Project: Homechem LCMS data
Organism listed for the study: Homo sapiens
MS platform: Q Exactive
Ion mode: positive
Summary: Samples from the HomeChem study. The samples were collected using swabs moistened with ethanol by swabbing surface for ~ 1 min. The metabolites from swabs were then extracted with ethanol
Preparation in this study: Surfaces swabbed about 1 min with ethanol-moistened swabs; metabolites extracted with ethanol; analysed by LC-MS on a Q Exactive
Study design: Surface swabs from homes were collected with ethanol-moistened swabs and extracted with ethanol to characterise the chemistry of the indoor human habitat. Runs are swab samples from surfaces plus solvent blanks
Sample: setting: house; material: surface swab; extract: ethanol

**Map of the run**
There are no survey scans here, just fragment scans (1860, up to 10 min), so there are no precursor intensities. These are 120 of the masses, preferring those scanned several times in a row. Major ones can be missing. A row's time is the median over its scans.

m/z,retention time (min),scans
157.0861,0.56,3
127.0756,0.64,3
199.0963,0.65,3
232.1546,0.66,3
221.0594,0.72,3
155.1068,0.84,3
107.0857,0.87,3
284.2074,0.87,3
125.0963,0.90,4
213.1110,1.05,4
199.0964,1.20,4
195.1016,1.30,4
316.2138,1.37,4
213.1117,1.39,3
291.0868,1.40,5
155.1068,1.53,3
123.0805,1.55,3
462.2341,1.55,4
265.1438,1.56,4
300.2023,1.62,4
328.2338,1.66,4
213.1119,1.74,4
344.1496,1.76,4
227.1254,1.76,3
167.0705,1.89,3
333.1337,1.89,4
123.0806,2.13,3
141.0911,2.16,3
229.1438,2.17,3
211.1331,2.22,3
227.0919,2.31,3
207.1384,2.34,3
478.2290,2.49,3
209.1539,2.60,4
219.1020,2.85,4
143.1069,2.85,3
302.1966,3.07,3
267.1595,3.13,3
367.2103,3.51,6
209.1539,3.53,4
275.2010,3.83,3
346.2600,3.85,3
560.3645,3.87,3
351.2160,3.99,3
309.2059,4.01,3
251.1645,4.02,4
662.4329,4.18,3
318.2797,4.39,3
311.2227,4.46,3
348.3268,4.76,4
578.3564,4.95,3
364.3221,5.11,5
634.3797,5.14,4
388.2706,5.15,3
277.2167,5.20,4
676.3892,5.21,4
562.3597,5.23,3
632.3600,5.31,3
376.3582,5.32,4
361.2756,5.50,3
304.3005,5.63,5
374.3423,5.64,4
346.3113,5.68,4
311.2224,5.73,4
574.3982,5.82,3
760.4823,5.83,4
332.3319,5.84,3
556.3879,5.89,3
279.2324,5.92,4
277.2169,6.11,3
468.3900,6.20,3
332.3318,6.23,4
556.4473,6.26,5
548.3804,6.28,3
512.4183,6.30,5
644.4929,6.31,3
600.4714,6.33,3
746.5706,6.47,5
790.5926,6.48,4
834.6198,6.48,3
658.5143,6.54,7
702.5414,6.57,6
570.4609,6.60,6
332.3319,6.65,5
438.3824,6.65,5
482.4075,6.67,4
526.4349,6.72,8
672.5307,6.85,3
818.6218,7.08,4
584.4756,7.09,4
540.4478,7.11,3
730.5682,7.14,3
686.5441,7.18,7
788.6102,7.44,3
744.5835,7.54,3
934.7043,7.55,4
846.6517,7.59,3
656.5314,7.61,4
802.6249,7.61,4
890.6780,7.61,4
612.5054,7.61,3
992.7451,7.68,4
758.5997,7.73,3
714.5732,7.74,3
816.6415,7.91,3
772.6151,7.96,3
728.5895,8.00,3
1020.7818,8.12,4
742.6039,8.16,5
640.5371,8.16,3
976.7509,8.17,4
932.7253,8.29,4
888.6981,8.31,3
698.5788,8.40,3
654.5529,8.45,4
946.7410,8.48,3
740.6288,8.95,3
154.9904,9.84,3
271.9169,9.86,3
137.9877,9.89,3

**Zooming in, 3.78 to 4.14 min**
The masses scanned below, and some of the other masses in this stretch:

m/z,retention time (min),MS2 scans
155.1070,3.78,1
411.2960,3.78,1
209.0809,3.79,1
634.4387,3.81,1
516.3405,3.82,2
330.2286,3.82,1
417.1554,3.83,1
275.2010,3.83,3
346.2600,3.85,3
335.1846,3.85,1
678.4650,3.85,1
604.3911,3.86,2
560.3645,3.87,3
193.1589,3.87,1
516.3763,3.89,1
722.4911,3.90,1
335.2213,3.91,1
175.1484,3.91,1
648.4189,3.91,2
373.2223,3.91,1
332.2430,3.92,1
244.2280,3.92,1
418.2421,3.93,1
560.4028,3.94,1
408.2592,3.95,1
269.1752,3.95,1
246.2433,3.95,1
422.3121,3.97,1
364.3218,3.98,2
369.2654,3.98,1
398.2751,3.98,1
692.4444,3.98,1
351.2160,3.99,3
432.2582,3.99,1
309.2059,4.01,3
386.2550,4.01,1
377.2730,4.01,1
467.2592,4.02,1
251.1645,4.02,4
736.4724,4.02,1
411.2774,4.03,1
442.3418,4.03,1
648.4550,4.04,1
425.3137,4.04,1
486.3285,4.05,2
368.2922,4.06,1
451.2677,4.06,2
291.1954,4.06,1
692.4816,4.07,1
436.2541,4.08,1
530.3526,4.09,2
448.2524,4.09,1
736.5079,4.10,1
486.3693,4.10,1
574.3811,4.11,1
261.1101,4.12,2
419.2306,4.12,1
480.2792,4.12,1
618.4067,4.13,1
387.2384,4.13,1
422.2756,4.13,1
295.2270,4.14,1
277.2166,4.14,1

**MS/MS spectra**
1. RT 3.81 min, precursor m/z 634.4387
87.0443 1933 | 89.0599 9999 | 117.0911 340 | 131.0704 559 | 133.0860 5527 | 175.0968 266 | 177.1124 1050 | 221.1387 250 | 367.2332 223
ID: Tentative composition C29H64NO13+. Estimated probability 0.66.
Fragment ions: 177.1124: C8H17O4+; 133.0860: C6H13O3+; 131.0704: C6H11O3+; 89.0599: C4H9O2+; 87.0443: C4H7O2+
Ranked candidates for C29H60O13 [M+NH4]+: CC(CO)OCC(C)OCC(C)OCC(C)OCC(C)OCCOCCOCCOCCOCCOCCOCCO (in silico) (0.13); CCC(C)COCCOCCOCCOCCOCCOCCOCCOCCOCCOCCOCCOCCO (0.04); none of these (0.83)

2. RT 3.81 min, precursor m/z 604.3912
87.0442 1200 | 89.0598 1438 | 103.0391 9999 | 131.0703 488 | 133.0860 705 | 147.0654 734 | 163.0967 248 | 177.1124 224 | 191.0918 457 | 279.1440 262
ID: Likely formula C27H54O13 ([M+NH4]+, ion C27H58NO13+). Estimated probability 0.92.
Fragment ions: 191.0918: C8H15O5+; 147.0654: C6H11O4+; 133.0860: C6H13O3+; 131.0703: C6H11O3+; 103.0391: C4H7O3+; 89.0598: C4H9O2+; 87.0442: C4H7O2+
Ranked candidates for C27H54O13 [M+NH4]+: COCCOCCOCCOCCOCCOCCOCCOCCOCCOCCOCC(=O)OC(C)(C)C (0.10); none of these (0.90)

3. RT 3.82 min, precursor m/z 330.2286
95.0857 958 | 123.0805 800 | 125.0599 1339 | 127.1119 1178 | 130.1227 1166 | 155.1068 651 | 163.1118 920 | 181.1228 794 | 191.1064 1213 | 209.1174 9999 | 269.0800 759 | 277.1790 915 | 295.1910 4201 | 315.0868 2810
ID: Likely formula C17H28O5 ([M+NH4]+, ion C17H32NO5+). Some main peaks are unassigned, so the spectrum may be mixed.

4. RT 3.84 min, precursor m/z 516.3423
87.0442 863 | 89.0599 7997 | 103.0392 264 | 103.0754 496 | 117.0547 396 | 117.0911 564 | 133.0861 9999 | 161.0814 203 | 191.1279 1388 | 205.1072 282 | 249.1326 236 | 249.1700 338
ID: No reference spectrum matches. No confident formula. Low-mass fragments fit 133.0861 C6H13O3+, 117.0911 C6H13O2+, 89.0599 C4H9O2+, 87.0442 C4H7O2+. Possible markers: 133.0861 (polyethylene glycol unit), 89.0599 (polyethylene glycol unit).

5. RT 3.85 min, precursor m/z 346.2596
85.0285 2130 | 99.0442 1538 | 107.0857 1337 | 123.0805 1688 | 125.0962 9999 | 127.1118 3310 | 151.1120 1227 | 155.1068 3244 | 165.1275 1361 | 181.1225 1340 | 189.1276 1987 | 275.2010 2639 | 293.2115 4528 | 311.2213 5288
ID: Likely formula C18H32O5 ([M+NH4]+, ion C18H36NO5+). Estimated probability 0.88.
Fragment ions: 311.2213: C18H31O4+ (H2O + NH3 lost); 293.2115: C18H29O3+ (2 H2O + NH3 lost); 275.2010: C18H27O2+; 189.1276: C13H17O+; 181.1225: C11H17O2+; 165.1275: C11H17O+; 155.1068: C9H15O2+; 151.1120: C10H15O+; 127.1118: C8H15O+; 125.0962: C8H13O+; 123.0805: C8H11O+; 107.0857: C8H11+; 99.0442: C5H7O2+; 85.0285: C4H5O2+

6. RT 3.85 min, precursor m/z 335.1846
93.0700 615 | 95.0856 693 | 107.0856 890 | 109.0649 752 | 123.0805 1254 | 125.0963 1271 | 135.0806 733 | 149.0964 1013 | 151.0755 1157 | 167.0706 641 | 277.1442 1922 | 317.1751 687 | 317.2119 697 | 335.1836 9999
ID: Appears at about the same time as scan 3, and the two masses fit one molecule, C17H28O5, as [M+NH4]+ there and [M+Na]+ here. That would make the ion C17H28NaO5+.
Fragment ions: 335.1836: C17H28NaO5+ (precursor); 167.0706: C9H11O3+; 151.0755: C9H11O2+; 149.0964: C10H13O+; 135.0806: C9H11O+; 125.0963: C8H13O+; 123.0805: C8H11O+; 109.0649: C7H9O+; 107.0856: C8H11+; 95.0856: C7H11+; 93.0700: C7H9+

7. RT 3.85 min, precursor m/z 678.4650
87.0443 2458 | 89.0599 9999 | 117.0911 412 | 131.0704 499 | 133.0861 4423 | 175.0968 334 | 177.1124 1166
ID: Likely formula C31H64O14 ([M+NH4]+, ion C31H68NO14+). Estimated probability 0.86. Likely class: Organooxygen compounds. A better scan would help confirm this.
Fragment ions: 177.1124: C8H17O4+; 133.0861: C6H13O3+; 131.0704: C6H11O3+; 117.0911: C6H13O2+; 89.0599: C4H9O2+; 87.0443: C4H7O2+

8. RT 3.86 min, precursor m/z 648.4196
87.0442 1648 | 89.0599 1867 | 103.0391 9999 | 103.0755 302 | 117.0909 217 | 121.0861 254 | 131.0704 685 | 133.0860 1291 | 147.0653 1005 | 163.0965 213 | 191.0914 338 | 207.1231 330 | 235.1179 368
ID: Likely formula C29H58O14 ([M+NH4]+, ion C29H62NO14+). Estimated probability 0.96. Likely class: Carboxylic acids and derivatives.
Fragment ions: 147.0653: C6H11O4+; 133.0860: C6H13O3+; 131.0704: C6H11O3+; 103.0391: C4H7O3+; 89.0599: C4H9O2+; 87.0442: C4H7O2+
Ranked candidates for C29H58O14 [M+NH4]+: COCCOCCOCCOCCOCCOCCOCCOCCOCCOCCOCCOCC(=O)OC(C)(C)C (0.34); COC(=O)CCOCCOCCOCCOCCOCCOCCOCCOCCOCCOCCOCCOC(C)C (0.10); none of these (0.56)

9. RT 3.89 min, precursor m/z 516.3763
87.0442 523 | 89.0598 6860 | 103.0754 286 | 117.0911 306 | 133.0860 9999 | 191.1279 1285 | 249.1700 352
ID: Tentative composition C24H54NO10+. Estimated probability 0.75. Likely class: Organooxygen compounds.
Fragment ions: 191.1279: C9H19O4+; 133.0860: C6H13O3+; 89.0598: C4H9O2+; 87.0442: C4H7O2+
Ranked candidates for C24H50O10 [M+NH4]+: CC(CO)OCC(C)OCC(C)OCC(C)OCC(C)OCC(C)OCCOCCOCCO (in silico) (0.15); none of these (0.85)

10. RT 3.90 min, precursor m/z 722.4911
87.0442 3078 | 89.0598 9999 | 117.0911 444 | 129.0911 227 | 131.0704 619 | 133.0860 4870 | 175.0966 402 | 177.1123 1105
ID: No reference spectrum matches. No confident formula. Low-mass fragments fit 133.0860 C6H13O3+, 131.0704 C6H11O3+, 89.0598 C4H9O2+, 87.0442 C4H7O2+. Possible markers: 133.0860 (polyethylene glycol unit), 89.0598 (polyethylene glycol unit).

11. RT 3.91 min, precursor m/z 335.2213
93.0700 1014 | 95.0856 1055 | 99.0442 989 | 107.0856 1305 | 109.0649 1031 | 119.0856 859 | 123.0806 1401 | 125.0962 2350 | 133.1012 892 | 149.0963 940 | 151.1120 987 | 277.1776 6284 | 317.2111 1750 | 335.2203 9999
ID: Tentative composition C20H31O4+. A better scan would help confirm this. Estimated probability 0.87.
Fragment ions: 335.2203: C20H31O4+ (precursor); 317.2111: C20H29O3+ (H2O lost); 151.1120: C10H15O+; 149.0963: C10H13O+; 133.1012: C10H13+; 125.0962: C8H13O+; 123.0806: C8H11O+; 119.0856: C9H11+; 109.0649: C7H9O+; 107.0856: C8H11+; 99.0442: C5H7O2+; 95.0856: C7H11+; 93.0700: C7H9+

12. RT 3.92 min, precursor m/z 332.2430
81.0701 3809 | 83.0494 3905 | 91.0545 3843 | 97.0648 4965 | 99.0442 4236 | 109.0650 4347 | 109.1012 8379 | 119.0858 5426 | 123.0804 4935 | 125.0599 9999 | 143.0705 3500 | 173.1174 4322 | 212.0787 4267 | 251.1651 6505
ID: Likely formula C17H30O5 ([M+NH4]+, ion C17H34NO5+). Estimated probability 0.78.
Fragment ions: 251.1651: C15H23O3+; 173.1174: C9H17O3+; 143.0705: C7H11O3+; 125.0599: C7H9O2+; 123.0804: C8H11O+; 119.0858: C9H11+; 109.1012: C8H13+; 109.0650: C7H9O+; 99.0442: C5H7O2+; 97.0648: C6H9O+; 91.0545: C7H7+; 83.0494: C5H7O+; 81.0701: C6H9+
Ranked candidates for C17H30O5 [M+NH4]+: CCOC(=O)C=C(C)CCC(O)C1(C)CCC(C(C)(C)O)O1 (0.20); none of these (0.80)

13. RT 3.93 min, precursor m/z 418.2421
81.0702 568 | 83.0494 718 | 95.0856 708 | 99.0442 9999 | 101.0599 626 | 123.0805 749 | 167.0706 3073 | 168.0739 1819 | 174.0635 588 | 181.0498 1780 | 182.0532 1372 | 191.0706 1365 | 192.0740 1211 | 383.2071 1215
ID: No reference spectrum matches. No confident formula. Low-mass fragments fit 167.0706 C9H11O3+, 123.0805 C8H11O+, 101.0599 C5H9O2+, 99.0442 C5H7O2+, 95.0856 C7H11+, 83.0494 C5H7O+, 81.0702 C6H9+.

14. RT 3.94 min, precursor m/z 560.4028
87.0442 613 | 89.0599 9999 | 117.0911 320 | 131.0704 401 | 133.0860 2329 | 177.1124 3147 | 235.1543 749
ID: Likely formula C26H54O11 ([M+NH4]+, ion C26H58NO11+). Estimated probability 0.94. Likely class: Organooxygen compounds.
Fragment ions: 235.1543: C11H23O5+; 177.1124: C8H17O4+; 133.0860: C6H13O3+; 131.0704: C6H11O3+; 89.0599: C4H9O2+; 87.0442: C4H7O2+
Ranked candidates for C26H54O11 [M+NH4]+: CCCCCCOCCOCCOCCOCCOCCOCCOCCOCCOCCOCCO (0.52); CCC(C)CCOCCOCCOCCOCCOCCOCCOCCOCCOCCOCCO (in silico) (0.03); none of these (0.45)

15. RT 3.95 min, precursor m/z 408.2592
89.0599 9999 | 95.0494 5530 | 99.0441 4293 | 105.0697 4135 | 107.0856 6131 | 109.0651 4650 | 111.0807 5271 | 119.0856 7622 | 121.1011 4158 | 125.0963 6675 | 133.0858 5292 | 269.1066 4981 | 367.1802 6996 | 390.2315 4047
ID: Likely formula C19H34O8 ([M+NH4]+, ion C19H38NO8+). A better scan would help confirm this. Estimated probability 0.84.
Fragment ions: 133.0858: C6H13O3+; 125.0963: C8H13O+; 121.1011: C9H13+; 119.0856: C9H11+; 111.0807: C7H11O+; 109.0651: C7H9O+; 107.0856: C8H11+; 105.0697: C8H9+; 99.0441: C5H7O2+; 95.0494: C6H7O+; 89.0599: C4H9O2+

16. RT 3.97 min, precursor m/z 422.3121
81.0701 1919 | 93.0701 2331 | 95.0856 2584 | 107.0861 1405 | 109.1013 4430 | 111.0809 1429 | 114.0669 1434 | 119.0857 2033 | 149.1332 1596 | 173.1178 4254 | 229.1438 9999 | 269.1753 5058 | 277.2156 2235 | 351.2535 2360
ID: Tentatively the lipid MG 18:1;O3 (C21H40O7, [M+NH4]+). Estimated probability 0.70.
Fragment ions: 351.2535: C21H35O4+; 277.2156: C18H29O2+; 229.1438: C12H21O4+; 173.1178: C9H17O3+; 149.1332: C11H17+; 119.0857: C9H11+; 111.0809: C7H11O+; 109.1013: C8H13+; 107.0861: C8H11+; 95.0856: C7H11+; 93.0701: C7H9+; 81.0701: C6H9+

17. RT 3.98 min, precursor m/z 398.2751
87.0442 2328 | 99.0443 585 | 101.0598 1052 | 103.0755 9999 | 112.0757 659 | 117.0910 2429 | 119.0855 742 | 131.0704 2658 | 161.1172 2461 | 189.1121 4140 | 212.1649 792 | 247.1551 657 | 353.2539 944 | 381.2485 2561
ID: Tentative composition C18H40NO8+. Estimated probability 0.82.
Fragment ions: 381.2485: C18H37O8+ (NH3 lost); 353.2539: C17H37O7+ (CH3NO lost); 212.1649: C12H22NO2+; 189.1121: C9H17O4+; 161.1172: C8H17O3+; 131.0704: C6H11O3+; 119.0855: C9H11+; 117.0910: C6H13O2+; 112.0757: C6H10NO+; 103.0755: C5H11O2+; 101.0598: C5H9O2+; 99.0443: C5H7O2+; 87.0442: C4H7O2+

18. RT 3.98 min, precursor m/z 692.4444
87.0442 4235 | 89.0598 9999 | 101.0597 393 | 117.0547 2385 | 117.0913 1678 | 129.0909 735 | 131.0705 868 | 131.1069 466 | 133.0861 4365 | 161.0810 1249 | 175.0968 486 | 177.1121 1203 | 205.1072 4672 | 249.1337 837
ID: Likely formula C31H62O15 ([M+NH4]+, ion C31H66NO15+). Estimated probability 0.93.
Fragment ions: 249.1337: C11H21O6+; 205.1072: C9H17O5+; 177.1121: C8H17O4+; 175.0968: C8H15O4+; 161.0810: C7H13O4+; 133.0861: C6H13O3+; 131.1069: C7H15O2+; 131.0705: C6H11O3+; 129.0909: C7H13O2+; 117.0913: C6H13O2+; 117.0547: C5H9O3+; 89.0598: C4H9O2+; 87.0442: C4H7O2+
Ranked candidates for C31H62O15 [M+NH4]+: C=CCOCCOCCOCCOCCOCCOCCOCCOCCOCCOCCOCCOCCOCCOCCO (0.26); CC(C)(C)OC(=O)CCOCCOCCOCCOCCOCCOCCOCCOCCOCCOCCOCCOCCO (0.20); COC(=O)CCOCCOCCOCCOCCOCCOCCOCCOCCOCCOCCOCCOCCOC(C)C (0.05); none of these (0.49)

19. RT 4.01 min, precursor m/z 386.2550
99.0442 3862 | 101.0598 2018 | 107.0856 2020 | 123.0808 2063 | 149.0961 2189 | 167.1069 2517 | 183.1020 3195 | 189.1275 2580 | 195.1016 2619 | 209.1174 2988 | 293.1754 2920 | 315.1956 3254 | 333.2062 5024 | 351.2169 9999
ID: Tentative composition C20H36NO6+. Estimated probability 0.85.
Fragment ions: 351.2169: C20H31O5+ (H2O + NH3 lost); 333.2062: C20H29O4+ (2 H2O + NH3 lost); 315.1956: C20H27O3+; 293.1754: C17H25O4+; 209.1174: C12H17O3+; 195.1016: C11H15O3+; 189.1275: C13H17O+; 183.1020: C10H15O3+; 167.1069: C10H15O2+; 149.0961: C10H13O+; 123.0808: C8H11O+; 107.0856: C8H11+; 101.0598: C5H9O2+; 99.0442: C5H7O2+

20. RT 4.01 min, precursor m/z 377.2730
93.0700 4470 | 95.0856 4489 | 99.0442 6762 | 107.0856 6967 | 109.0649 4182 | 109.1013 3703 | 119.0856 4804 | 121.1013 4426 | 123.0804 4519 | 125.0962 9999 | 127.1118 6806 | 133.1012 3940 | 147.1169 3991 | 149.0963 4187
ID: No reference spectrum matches. Tentative formulas, best first: C20H41O4S+, score 0.90. Top candidate: [M+H]+ of C20H40O4S. If C20H41O4S+: fragments: 149.0963 C10H13O+, 147.1169 C11H15+, 133.1012 C10H13+, 127.1118 C8H15O+, 125.0962 C8H13O+, 123.0804 C8H11O+, 121.1013 C9H13+, 119.0856 C9H11+, 109.1013 C8H13+, 109.0649 C7H9O+, 107.0856 C8H11+, 99.0442 C5H7O2+, 95.0856 C7H11+, 93.0700 C7H9+.

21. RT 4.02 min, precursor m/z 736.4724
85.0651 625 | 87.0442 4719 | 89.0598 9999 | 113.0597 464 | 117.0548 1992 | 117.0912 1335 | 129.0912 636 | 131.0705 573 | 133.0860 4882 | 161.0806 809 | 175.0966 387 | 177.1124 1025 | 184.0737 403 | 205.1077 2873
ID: Likely formula C33H66O16 ([M+NH4]+, ion C33H70NO16+). Estimated probability 0.94.
Fragment ions: 205.1077: C9H17O5+; 177.1124: C8H17O4+; 161.0806: C7H13O4+; 133.0860: C6H13O3+; 131.0705: C6H11O3+; 129.0912: C7H13O2+; 117.0912: C6H13O2+; 117.0548: C5H9O3+; 113.0597: C6H9O2+; 89.0598: C4H9O2+; 87.0442: C4H7O2+; 85.0651: C5H9O+
Ranked candidates for C33H66O16 [M+NH4]+: C=CCOCCOCCOCCOCCOCCOCCOCCOCCOCCOCCOCCOCCOCCOCCOCCO (0.28); CC(C)(C)OC(=O)CCOCCOCCOCCOCCOCCOCCOCCOCCOCCOCCOCCOCCOCCO (0.08); OCCOCCOCCOCCOCCOCCOCCOCCOCCOCCOCCOCCOCCOCCOC1CCCCO1 (in silico) (0.04); none of these (0.60)

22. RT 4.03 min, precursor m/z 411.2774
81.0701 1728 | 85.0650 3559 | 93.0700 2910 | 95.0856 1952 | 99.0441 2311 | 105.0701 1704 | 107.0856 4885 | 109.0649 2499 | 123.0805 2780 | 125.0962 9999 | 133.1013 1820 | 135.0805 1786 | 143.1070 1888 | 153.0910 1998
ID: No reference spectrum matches. No confident formula. Low-mass fragments fit 143.1070 C8H15O2+, 135.0805 C9H11O+, 133.1013 C10H13+, 125.0962 C8H13O+, 123.0805 C8H11O+, 109.0649 C7H9O+, 107.0856 C8H11+, 105.0701 C8H9+, 99.0441 C5H7O2+, 95.0856 C7H11+, 93.0700 C7H9+, 85.0650 C5H9O+, 81.0701 C6H9+.

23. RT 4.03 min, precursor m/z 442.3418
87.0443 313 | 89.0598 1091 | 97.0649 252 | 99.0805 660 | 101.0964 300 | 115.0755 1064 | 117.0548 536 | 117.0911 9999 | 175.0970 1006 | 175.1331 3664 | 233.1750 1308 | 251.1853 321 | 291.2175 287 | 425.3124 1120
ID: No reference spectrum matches. No confident formula. Low-mass fragments fit 117.0911 C6H13O2+, 117.0548 C5H9O3+, 115.0755 C6H11O2+, 99.0805 C6H11O+, 89.0598 C4H9O2+.

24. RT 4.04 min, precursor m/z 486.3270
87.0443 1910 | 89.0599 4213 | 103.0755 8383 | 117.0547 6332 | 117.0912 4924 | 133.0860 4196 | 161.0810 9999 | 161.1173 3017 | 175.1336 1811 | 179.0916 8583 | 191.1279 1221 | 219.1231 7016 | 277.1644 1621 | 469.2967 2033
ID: Likely formula C22H44O10 ([M+NH4]+, ion C22H48NO10+). Estimated probability 0.89. Likely class: Carboxylic acids and derivatives. A better scan would help confirm this.
Fragment ions: 219.1231: C10H19O5+; 191.1279: C9H19O4+; 179.0916: C7H15O5+; 175.1336: C9H19O3+; 161.1173: C8H17O3+; 161.0810: C7H13O4+; 133.0860: C6H13O3+; 117.0912: C6H13O2+; 117.0547: C5H9O3+; 103.0755: C5H11O2+; 89.0599: C4H9O2+; 87.0443: C4H7O2+

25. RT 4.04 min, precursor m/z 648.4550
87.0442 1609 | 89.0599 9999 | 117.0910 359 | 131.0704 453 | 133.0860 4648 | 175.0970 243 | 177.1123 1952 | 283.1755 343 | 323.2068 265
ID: Likely formula C30H62O13 ([M+NH4]+, ion C30H66NO13+). Estimated probability 0.78. Likely class: Organooxygen compounds.
Fragment ions: 177.1123: C8H17O4+; 133.0860: C6H13O3+; 131.0704: C6H11O3+; 89.0599: C4H9O2+; 87.0442: C4H7O2+
Ranked candidates for C30H62O13 [M+NH4]+: CC(CO)OCC(C)OCC(C)OCC(C)OCC(C)OCC(C)OCCOCCOCCOCCOCCOCCO (in silico) (0.10); CCCCCCOCCOCCOCCOCCOCCOCCOCCOCCOCCOCCOCCOCCO (0.03); none of these (0.87)

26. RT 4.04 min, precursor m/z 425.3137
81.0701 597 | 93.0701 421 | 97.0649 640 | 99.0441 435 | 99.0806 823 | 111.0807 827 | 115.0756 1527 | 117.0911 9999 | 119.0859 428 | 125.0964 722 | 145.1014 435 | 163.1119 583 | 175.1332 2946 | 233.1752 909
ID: [M+H]+ of C21H44O8; probably PPG (7), CC(O)COC(C)COC(C)COC(C)COC(C)COC(C)COC(C)CO or a near isomer. Estimated probability 0.76. Likely class: Organooxygen compounds.
Fragment ions: 233.1752: C12H25O4+; 175.1332: C9H19O3+; 163.1119: C11H15O+; 145.1014: C11H13+; 125.0964: C8H13O+; 119.0859: C9H11+; 117.0911: C6H13O2+; 115.0756: C6H11O2+; 111.0807: C7H11O+; 99.0806: C6H11O+; 99.0441: C5H7O2+; 97.0649: C6H9O+; 93.0701: C7H9+; 81.0701: C6H9+
Ranked candidates for C21H44O8 [M+H]+: PPG (7), CC(O)COC(C)COC(C)COC(C)COC(C)COC(C)COC(C)CO (0.33); OCCCOCCCOCCCOCCCOCCCOCCCOCCCO (0.05); CC(O)COCC(C)OCC(C)OCC(C)OCC(C)OCC(C)OCC(C)O (0.04); none of these (0.58)

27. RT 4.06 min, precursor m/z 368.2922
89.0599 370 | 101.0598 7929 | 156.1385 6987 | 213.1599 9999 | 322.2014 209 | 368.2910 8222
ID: Tentative composition C20H38N3O3+. Estimated probability 0.56.
Fragment ions: 368.2910: C20H38N3O3+ (precursor); 213.1599: C11H21N2O2+; 156.1385: C9H18NO+; 101.0598: C5H9O2+

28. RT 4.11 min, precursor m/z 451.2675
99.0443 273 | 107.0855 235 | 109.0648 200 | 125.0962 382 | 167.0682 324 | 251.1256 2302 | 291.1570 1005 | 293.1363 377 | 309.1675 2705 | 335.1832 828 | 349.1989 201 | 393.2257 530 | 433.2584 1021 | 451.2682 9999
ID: Tentative composition C23H40NaO7+. The call may need more than this one scan. Estimated probability 0.57.
Fragment ions: 451.2682: C23H40NaO7+ (precursor); 393.2257: C20H34NaO6+ (C3H6O lost); 349.1989: C18H30NaO5+; 335.1832: C17H28NaO5+; 309.1675: C15H26NaO5+; 293.1363: C14H22NaO5+; 291.1570: C15H24NaO4+; 251.1256: C12H20NaO4+; 167.0682: C7H12NaO3+; 125.0962: C8H13O+; 109.0648: C7H9O+; 107.0855: C8H11+; 99.0443: C5H7O2+

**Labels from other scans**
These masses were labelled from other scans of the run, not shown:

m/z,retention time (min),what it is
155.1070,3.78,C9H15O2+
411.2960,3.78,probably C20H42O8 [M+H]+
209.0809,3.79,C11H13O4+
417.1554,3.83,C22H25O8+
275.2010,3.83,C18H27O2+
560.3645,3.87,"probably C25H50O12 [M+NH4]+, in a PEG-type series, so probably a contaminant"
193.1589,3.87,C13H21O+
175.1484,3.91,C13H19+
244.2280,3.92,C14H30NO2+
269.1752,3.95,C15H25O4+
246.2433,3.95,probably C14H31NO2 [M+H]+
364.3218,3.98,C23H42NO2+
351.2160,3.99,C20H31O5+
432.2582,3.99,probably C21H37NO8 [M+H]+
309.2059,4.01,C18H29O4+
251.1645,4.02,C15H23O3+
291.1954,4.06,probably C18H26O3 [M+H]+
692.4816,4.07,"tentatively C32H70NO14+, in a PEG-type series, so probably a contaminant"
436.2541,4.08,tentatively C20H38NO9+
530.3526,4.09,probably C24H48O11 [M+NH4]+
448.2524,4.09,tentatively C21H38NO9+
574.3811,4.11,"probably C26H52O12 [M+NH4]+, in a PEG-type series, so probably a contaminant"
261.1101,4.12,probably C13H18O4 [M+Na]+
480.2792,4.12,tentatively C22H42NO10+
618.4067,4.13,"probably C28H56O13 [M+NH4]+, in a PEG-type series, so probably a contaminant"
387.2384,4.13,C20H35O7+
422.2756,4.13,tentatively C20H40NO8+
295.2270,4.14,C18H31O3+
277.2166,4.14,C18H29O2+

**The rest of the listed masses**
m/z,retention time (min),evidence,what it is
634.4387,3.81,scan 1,"tentatively C29H64NO13+, in a PEG-type series, so probably a contaminant"
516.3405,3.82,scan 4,unknown
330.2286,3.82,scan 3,probably C17H28O5 [M+NH4]+ (the spectrum may be mixed)
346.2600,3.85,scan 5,probably C18H32O5 [M+NH4]+
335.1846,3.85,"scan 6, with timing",probably [M+Na]+ of the molecule that gives 330.2286 (C17H28O5)
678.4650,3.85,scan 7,"probably C31H64O14 [M+NH4]+, in a PEG-type series, so probably a contaminant"
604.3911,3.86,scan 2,"probably C27H54O13 [M+NH4]+, in a PEG-type series, so probably a contaminant"
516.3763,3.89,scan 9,"tentatively C24H54NO10+, in a PEG-type series, so probably a contaminant"
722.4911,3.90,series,"probably a PEG-type polymer or detergent, one of a series 44.026 Da apart in neutral mass"
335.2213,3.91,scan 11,tentatively C20H31O4+
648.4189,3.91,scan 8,"probably C29H58O14 [M+NH4]+, in a PEG-type series, so probably a contaminant"
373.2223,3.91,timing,probably [M+H-H2O]+ of the molecule that gives 408.2592 (C19H34O8)
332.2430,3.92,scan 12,probably C17H30O5 [M+NH4]+
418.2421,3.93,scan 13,unknown
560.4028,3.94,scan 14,"probably C26H54O11 [M+NH4]+, in a PEG-type series, so probably a contaminant"
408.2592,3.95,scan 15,probably C19H34O8 [M+NH4]+
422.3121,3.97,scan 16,"tentatively MG 18:1;O3, C21H40O7 [M+NH4]+"
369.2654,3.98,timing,probably [M+H-2H2O]+ of the molecule that gives 422.3121 (tentatively MG 18:1;O3)
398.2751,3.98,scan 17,tentatively C18H40NO8+
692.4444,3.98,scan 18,"probably C31H62O15 [M+NH4]+, in a PEG-type series, so probably a contaminant"
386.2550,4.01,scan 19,tentatively C20H36NO6+
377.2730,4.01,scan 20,unknown
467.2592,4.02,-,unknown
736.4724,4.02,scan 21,"probably C33H66O16 [M+NH4]+, in a PEG-type series, so probably a contaminant"
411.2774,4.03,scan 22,unknown
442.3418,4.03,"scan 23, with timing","probably [M+NH4]+ of the molecule that gives 425.3137 (likely PPG (7) or an isomer), usually a lab contaminant"
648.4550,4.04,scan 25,"probably C30H62O13 [M+NH4]+, in a PEG-type series, so probably a contaminant"
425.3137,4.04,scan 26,"likely PPG (7) or an isomer, C21H44O8 [M+H]+, usually a lab contaminant"
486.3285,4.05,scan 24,probably C22H44O10 [M+NH4]+
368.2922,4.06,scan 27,tentatively C20H38N3O3+
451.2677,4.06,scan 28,tentatively C23H40NaO7+
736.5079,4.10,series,"probably a PEG-type polymer or detergent, one of a series 44.026 Da apart in neutral mass"
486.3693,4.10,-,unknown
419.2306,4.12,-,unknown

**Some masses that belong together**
- At 3.82 min, 2 masses probably come from one molecule, C17H28O5: 330.2286 [M+NH4]+ and 335.1846 [M+Na]+.
- At 3.95 min, 2 masses probably come from one molecule, C19H34O8: 408.2592 [M+NH4]+ and 373.2223 [M+H-H2O]+.
- At 3.97 min, 2 masses probably come from one molecule, tentatively MG 18:1;O3 (C21H40O7): 422.3121 [M+NH4]+ and 369.2654 [M+H-2H2O]+.
- At 4.04 min, 2 masses probably come from one molecule, likely PPG (7) or an isomer (C21H44O8), usually a lab contaminant: 425.3137 [M+H]+ and 442.3418 [M+NH4]+.